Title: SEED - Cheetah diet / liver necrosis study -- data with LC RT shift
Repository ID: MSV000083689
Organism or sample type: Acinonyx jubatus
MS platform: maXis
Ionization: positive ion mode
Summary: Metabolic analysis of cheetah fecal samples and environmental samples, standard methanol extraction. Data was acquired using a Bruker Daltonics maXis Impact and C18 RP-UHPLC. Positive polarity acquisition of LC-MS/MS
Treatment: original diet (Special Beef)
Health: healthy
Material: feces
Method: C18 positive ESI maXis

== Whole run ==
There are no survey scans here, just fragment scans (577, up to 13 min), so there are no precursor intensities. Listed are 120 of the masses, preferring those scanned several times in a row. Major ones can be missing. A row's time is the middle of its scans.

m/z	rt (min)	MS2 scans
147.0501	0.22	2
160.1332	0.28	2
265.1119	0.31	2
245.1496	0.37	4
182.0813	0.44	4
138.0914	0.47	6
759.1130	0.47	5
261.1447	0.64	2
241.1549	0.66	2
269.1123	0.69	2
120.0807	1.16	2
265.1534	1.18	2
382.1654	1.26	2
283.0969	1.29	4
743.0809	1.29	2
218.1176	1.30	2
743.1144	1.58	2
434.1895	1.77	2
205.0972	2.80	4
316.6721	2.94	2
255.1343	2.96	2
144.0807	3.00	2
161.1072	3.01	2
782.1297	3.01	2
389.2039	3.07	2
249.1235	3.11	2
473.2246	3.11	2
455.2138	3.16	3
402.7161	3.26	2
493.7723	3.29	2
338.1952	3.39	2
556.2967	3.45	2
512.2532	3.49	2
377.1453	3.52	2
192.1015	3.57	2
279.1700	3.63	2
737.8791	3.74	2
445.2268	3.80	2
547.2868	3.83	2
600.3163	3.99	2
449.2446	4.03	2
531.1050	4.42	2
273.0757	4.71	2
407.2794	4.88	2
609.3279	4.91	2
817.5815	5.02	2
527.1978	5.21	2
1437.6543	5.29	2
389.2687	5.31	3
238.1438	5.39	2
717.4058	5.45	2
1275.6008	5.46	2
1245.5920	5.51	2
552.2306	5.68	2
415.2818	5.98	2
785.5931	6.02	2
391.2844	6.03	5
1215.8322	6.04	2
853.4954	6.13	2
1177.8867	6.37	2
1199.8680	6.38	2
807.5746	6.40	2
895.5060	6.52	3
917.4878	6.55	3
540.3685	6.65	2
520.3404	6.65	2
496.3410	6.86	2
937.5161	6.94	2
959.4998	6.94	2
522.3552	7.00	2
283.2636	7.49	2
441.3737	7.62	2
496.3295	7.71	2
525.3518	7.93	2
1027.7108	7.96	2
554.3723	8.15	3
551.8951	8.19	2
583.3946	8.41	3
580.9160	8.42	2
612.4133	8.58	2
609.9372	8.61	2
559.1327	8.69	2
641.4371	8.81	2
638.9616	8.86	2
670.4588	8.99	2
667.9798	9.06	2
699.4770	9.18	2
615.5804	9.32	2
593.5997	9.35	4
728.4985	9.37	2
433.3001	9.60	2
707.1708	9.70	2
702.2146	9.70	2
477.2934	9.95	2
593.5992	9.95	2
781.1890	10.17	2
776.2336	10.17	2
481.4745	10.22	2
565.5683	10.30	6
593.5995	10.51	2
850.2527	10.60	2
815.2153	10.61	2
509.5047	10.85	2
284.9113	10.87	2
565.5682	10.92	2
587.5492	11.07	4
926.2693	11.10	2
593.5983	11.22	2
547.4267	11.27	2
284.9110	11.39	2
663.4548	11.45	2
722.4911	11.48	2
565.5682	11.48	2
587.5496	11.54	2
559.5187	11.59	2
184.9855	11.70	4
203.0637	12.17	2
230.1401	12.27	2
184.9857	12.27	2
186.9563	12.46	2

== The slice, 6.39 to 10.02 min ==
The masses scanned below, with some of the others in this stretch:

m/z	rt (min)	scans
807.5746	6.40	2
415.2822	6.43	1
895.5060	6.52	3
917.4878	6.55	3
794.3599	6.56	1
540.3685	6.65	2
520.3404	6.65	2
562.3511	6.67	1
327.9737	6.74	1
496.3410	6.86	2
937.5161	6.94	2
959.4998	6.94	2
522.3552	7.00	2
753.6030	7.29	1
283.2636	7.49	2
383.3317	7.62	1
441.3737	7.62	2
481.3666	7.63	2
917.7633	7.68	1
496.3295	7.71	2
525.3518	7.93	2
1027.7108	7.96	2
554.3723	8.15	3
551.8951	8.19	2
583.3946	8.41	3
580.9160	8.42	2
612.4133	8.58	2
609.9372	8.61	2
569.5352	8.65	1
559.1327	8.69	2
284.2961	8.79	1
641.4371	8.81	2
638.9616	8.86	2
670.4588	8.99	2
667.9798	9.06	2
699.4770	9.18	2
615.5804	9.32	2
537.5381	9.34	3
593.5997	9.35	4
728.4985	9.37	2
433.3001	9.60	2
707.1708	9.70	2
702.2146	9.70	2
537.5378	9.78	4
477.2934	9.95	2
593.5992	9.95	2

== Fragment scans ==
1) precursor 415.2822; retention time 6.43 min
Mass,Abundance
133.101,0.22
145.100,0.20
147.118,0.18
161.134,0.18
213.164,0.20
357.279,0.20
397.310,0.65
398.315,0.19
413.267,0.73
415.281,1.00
Composition C24H40NaO4+; not identified further. Confidence 1.00. Likely class: Steroids and steroid derivatives. May be an in-source fragment.
Fragment ions: 415.281 C24H40NaO4+ precursor; 357.279 C24H37O2+; 213.164 C16H21+; 147.118 C11H15+; 133.101 C10H13+

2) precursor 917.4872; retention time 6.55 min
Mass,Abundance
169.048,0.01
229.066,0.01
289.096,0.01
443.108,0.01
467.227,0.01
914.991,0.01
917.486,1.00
Tentative composition C47H74NaO16+. This scan alone may not settle the call.

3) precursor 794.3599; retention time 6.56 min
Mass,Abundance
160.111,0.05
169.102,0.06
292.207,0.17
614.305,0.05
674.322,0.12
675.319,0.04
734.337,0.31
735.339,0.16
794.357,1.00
Losses from the precursor: C2H4O2 to 734.337. Small ions: 169.102 C13H13+.

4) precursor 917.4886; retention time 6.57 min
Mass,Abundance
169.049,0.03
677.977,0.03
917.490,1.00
Tentative composition C47H74NaO16+. This scan alone may not settle the call.

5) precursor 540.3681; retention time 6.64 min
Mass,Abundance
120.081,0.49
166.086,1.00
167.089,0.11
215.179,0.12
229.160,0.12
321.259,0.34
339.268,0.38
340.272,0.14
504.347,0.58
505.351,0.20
[M+H]+ of C33H49NO5, probably Phe-DCA, CC(CCC(=O)NC(Cc1ccccc1)C(=O)O)C1CCC2C3CCC4CC(O)CCC4(C)C3CC(O)C12C. Confidence 0.72. Likely class: Steroids and steroid derivatives.
Possible structures for C33H49NO5 [M+H]+ (probability): Phe-DCA, CC(CCC(=O)NC(Cc1ccccc1)C(=O)O)C1CCC2C3CCC4CC(O)CCC4(C)C3CC(O)C12C: 0.72; Phenylalanine conjugated chenodeoxycholic acid, CC(CCC(=O)NC(Cc1ccccc1)C(=O)O)C1CCC2C3C(O)CC4CC(O)CCC4(C)C3CCC12C: 0.04; other: 0.24
Fragment ions: 504.347 C33H46NO3+ loss of 2 H2O; 339.268 C24H35O+; 321.259 C24H33+; 215.179 C16H23+; 166.086 C9H12NO2+ (*NC(Cc1ccccc1)C(=O)O); 120.081 C8H10N+ phenylalanine immonium

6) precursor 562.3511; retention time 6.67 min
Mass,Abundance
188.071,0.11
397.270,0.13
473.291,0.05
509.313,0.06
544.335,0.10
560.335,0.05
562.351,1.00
Comes out with scan 5, and the two masses fit one molecule, C33H49NO5, as [M+H]+ there and [M+Na]+ here. So this ion is probably C33H49NNaO5+.

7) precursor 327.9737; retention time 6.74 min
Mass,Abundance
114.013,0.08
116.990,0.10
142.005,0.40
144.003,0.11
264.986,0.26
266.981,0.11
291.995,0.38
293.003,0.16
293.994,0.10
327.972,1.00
Ion C9H6Cl2F6NO+, likely [M+H]+ of C9H5Cl2F6NO; structure open. Confidence 0.88.
Possible structures for C9H5Cl2F6NO [M+H]+ (probability): 2,5-dichloro-4-(1,1,2,3,3,3-hexafluoropropoxy)aniline, Nc1cc(Cl)c(OC(F)(F)C(F)C(F)(F)F)cc1Cl: 0.48; Nc1c(Cl)cc(OC(F)(F)C(F)C(F)(F)F)cc1Cl (in silico): 0.03; other: 0.49
Fragment ions: 327.972 C9H6Cl2F6NO+ precursor; 293.003 C9H6ClF6NO+•; 291.995 C9H5ClF6NO+ loss of HCl; 264.986 C8H4ClF6O+ loss of CH2ClN; 142.005 C6H5ClNO+ loss of C3HClF6; 116.990 C5H3ClF+

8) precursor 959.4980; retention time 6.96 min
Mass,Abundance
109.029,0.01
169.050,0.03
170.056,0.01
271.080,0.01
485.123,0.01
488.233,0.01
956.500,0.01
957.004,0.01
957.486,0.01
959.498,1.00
Ion C49H76NaO17+, likely [M+Na]+ of C49H76O17; structure open. Confidence 0.82. Likely class: Prenol lipids. Another ion of the same compound would help confirm this.
Fragment ions: 959.498 C49H76NaO17+ precursor; 485.123 C28H21O8+; 169.050 C8H9O4+; 109.029 C6H5O2+

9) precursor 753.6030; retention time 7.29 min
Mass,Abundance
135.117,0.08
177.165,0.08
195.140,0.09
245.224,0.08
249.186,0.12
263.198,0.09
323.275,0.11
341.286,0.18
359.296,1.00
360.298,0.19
Tentative composition C48H81O6+. Another ion of the same compound would help confirm this.

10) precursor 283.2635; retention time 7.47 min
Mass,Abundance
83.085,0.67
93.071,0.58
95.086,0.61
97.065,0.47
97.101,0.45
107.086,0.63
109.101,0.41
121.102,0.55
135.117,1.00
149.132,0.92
Ion C18H35O2+, likely [M+H]+ of C18H34O2; structure open. Confidence 0.86. Likely class: Fatty Acyls.
Fragment ions: 149.132 C11H17+; 135.117 C10H15+; 121.102 C9H13+; 109.101 C8H13+ loss of C10H22O2; 107.086 C8H11+; 97.101 C7H13+ loss of C11H22O2; 97.065 C6H9O+ loss of C12H26O; 95.086 C7H11+ loss of C11H24O2; 83.085 C6H11+

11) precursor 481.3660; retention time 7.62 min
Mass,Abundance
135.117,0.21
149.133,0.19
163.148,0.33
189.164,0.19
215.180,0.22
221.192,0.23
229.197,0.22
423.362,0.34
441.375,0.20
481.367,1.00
Ion C30H50NaO3+, likely [M+Na]+ of C30H50O3; structure open. Confidence 0.87.
Fragment ions: 481.367 C30H50NaO3+ precursor; 423.362 C30H47O+; 215.180 C16H23+; 189.164 C14H21+; 163.148 C12H19+; 149.133 C11H17+; 135.117 C10H15+

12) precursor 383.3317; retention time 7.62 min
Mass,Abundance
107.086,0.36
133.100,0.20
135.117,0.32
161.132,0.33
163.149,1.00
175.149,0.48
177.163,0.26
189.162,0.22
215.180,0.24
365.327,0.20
Ion C27H43O+, likely [M+H]+ of C27H42O; structure open. Confidence 0.70.
Fragment ions: 215.180 C16H23+ loss of C11H20O; 177.163 C13H21+; 175.149 C13H19+; 163.149 C12H19+; 161.132 C12H17+; 135.117 C10H15+; 107.086 C8H11+

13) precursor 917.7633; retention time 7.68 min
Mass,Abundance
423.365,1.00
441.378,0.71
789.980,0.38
Comes out with scan 11, and together they fit one molecule, C30H50O3, as [M+Na]+ there and [2M+H]+ here. The ion is then C60H101O6+.

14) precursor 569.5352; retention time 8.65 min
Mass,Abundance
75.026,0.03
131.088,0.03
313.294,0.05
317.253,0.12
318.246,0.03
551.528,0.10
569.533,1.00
Likely inorganic or metal-containing ion. This scan alone may not settle the call. Confidence 0.70.

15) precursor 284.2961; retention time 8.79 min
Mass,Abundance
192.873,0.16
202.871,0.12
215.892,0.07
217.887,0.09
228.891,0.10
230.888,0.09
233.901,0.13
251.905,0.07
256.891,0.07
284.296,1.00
Composition C18H38NO+; not identified further. This scan alone may not settle the call.

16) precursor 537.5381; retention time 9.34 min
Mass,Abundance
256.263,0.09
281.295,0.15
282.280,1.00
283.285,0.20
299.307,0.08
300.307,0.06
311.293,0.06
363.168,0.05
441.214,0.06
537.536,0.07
[M+H]+ of C34H68N2O2; a weak lead is N-[2-(hexadecanoylamino)ethyl]hexadecanamide, CCCCCCCCCCCCCCCC(=O)NCCNC(=O)CCCCCCCCCCCCCCC or something close to it. Confidence 0.67. Likely class: Fatty Acyls.
Fragment ions: 537.536 C34H69N2O2+ precursor; 282.280 C18H36NO+; 281.295 C18H37N2+; 256.263 C16H34NO+

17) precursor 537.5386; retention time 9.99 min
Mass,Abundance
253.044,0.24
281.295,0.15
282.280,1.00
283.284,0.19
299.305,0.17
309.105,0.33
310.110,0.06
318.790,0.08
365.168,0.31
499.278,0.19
[M+H]+ of C34H68N2O2; probably N-[2-(hexadecanoylamino)ethyl]hexadecanamide, CCCCCCCCCCCCCCCC(=O)NCCNC(=O)CCCCCCCCCCCCCCC or a near isomer. Confidence 0.73. Likely class: Fatty Acyls.
Fragment ions: 299.305 C18H39N2O+; 282.280 C18H36NO+; 281.295 C18H37N2+

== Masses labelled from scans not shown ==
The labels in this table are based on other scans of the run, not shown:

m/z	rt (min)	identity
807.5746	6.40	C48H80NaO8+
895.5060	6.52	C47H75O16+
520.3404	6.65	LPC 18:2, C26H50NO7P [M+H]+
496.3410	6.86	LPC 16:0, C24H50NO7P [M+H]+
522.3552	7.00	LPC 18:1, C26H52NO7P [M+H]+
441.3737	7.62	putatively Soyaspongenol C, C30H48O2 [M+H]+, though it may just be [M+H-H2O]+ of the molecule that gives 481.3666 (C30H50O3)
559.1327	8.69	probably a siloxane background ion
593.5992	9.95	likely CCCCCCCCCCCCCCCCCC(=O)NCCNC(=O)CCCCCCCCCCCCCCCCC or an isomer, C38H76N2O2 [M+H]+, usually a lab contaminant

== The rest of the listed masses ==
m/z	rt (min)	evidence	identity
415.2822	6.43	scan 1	C24H40NaO4+
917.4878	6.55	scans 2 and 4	tentatively C47H74NaO16+
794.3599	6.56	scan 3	not assigned
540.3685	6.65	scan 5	likely Phe-DCA, C33H49NO5 [M+H]+
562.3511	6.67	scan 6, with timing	probably [M+Na]+ of the molecule that gives 540.3685 (likely Phe-DCA)
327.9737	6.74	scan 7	probably C9H5Cl2F6NO [M+H]+
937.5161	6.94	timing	probably [M+H]+ of the molecule that gives 959.4998 (C49H76O17)
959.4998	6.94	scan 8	probably C49H76O17 [M+Na]+
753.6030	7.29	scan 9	tentatively C48H81O6+
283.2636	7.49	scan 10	probably C18H34O2 [M+H]+
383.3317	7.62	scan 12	probably C27H42O [M+H]+
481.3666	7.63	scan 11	probably C30H50O3 [M+Na]+
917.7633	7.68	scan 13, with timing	probably [2M+H]+ of the molecule that gives 481.3666 (C30H50O3)
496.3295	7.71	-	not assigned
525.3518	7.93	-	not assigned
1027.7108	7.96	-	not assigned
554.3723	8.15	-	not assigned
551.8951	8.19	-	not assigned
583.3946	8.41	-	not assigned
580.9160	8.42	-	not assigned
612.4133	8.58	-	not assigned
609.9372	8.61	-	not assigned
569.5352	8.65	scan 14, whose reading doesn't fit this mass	not assigned
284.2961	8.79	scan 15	probably C18H38NO+
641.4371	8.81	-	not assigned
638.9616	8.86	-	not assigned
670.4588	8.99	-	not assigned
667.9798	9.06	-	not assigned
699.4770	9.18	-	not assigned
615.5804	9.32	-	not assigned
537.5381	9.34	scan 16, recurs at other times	tentatively N-[2-(hexadecanoylamino)ethyl]hexadecanamide or an isomer, C34H68N2O2 [M+H]+, usually a lab contaminant (perhaps background, or a peak's tail)
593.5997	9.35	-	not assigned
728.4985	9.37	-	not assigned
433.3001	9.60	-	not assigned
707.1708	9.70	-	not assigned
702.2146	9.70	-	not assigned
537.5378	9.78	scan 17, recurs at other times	likely N-[2-(hexadecanoylamino)ethyl]hexadecanamide or an isomer, C34H68N2O2 [M+H]+, usually a lab contaminant (perhaps background, or a peak's tail)
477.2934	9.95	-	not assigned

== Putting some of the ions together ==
- At 6.65 min, 2 masses probably come from one molecule, likely Phe-DCA (C33H49NO5): 540.3685 [M+H]+ and 562.3511 [M+Na]+.
- At 6.94 min, 2 masses probably come from one molecule, C49H76O17: 959.4998 [M+Na]+ and 937.5161 [M+H]+.
- At 7.63 min, 2 masses probably come from one molecule, C30H50O3: 481.3666 [M+Na]+ and 917.7633 [2M+H]+.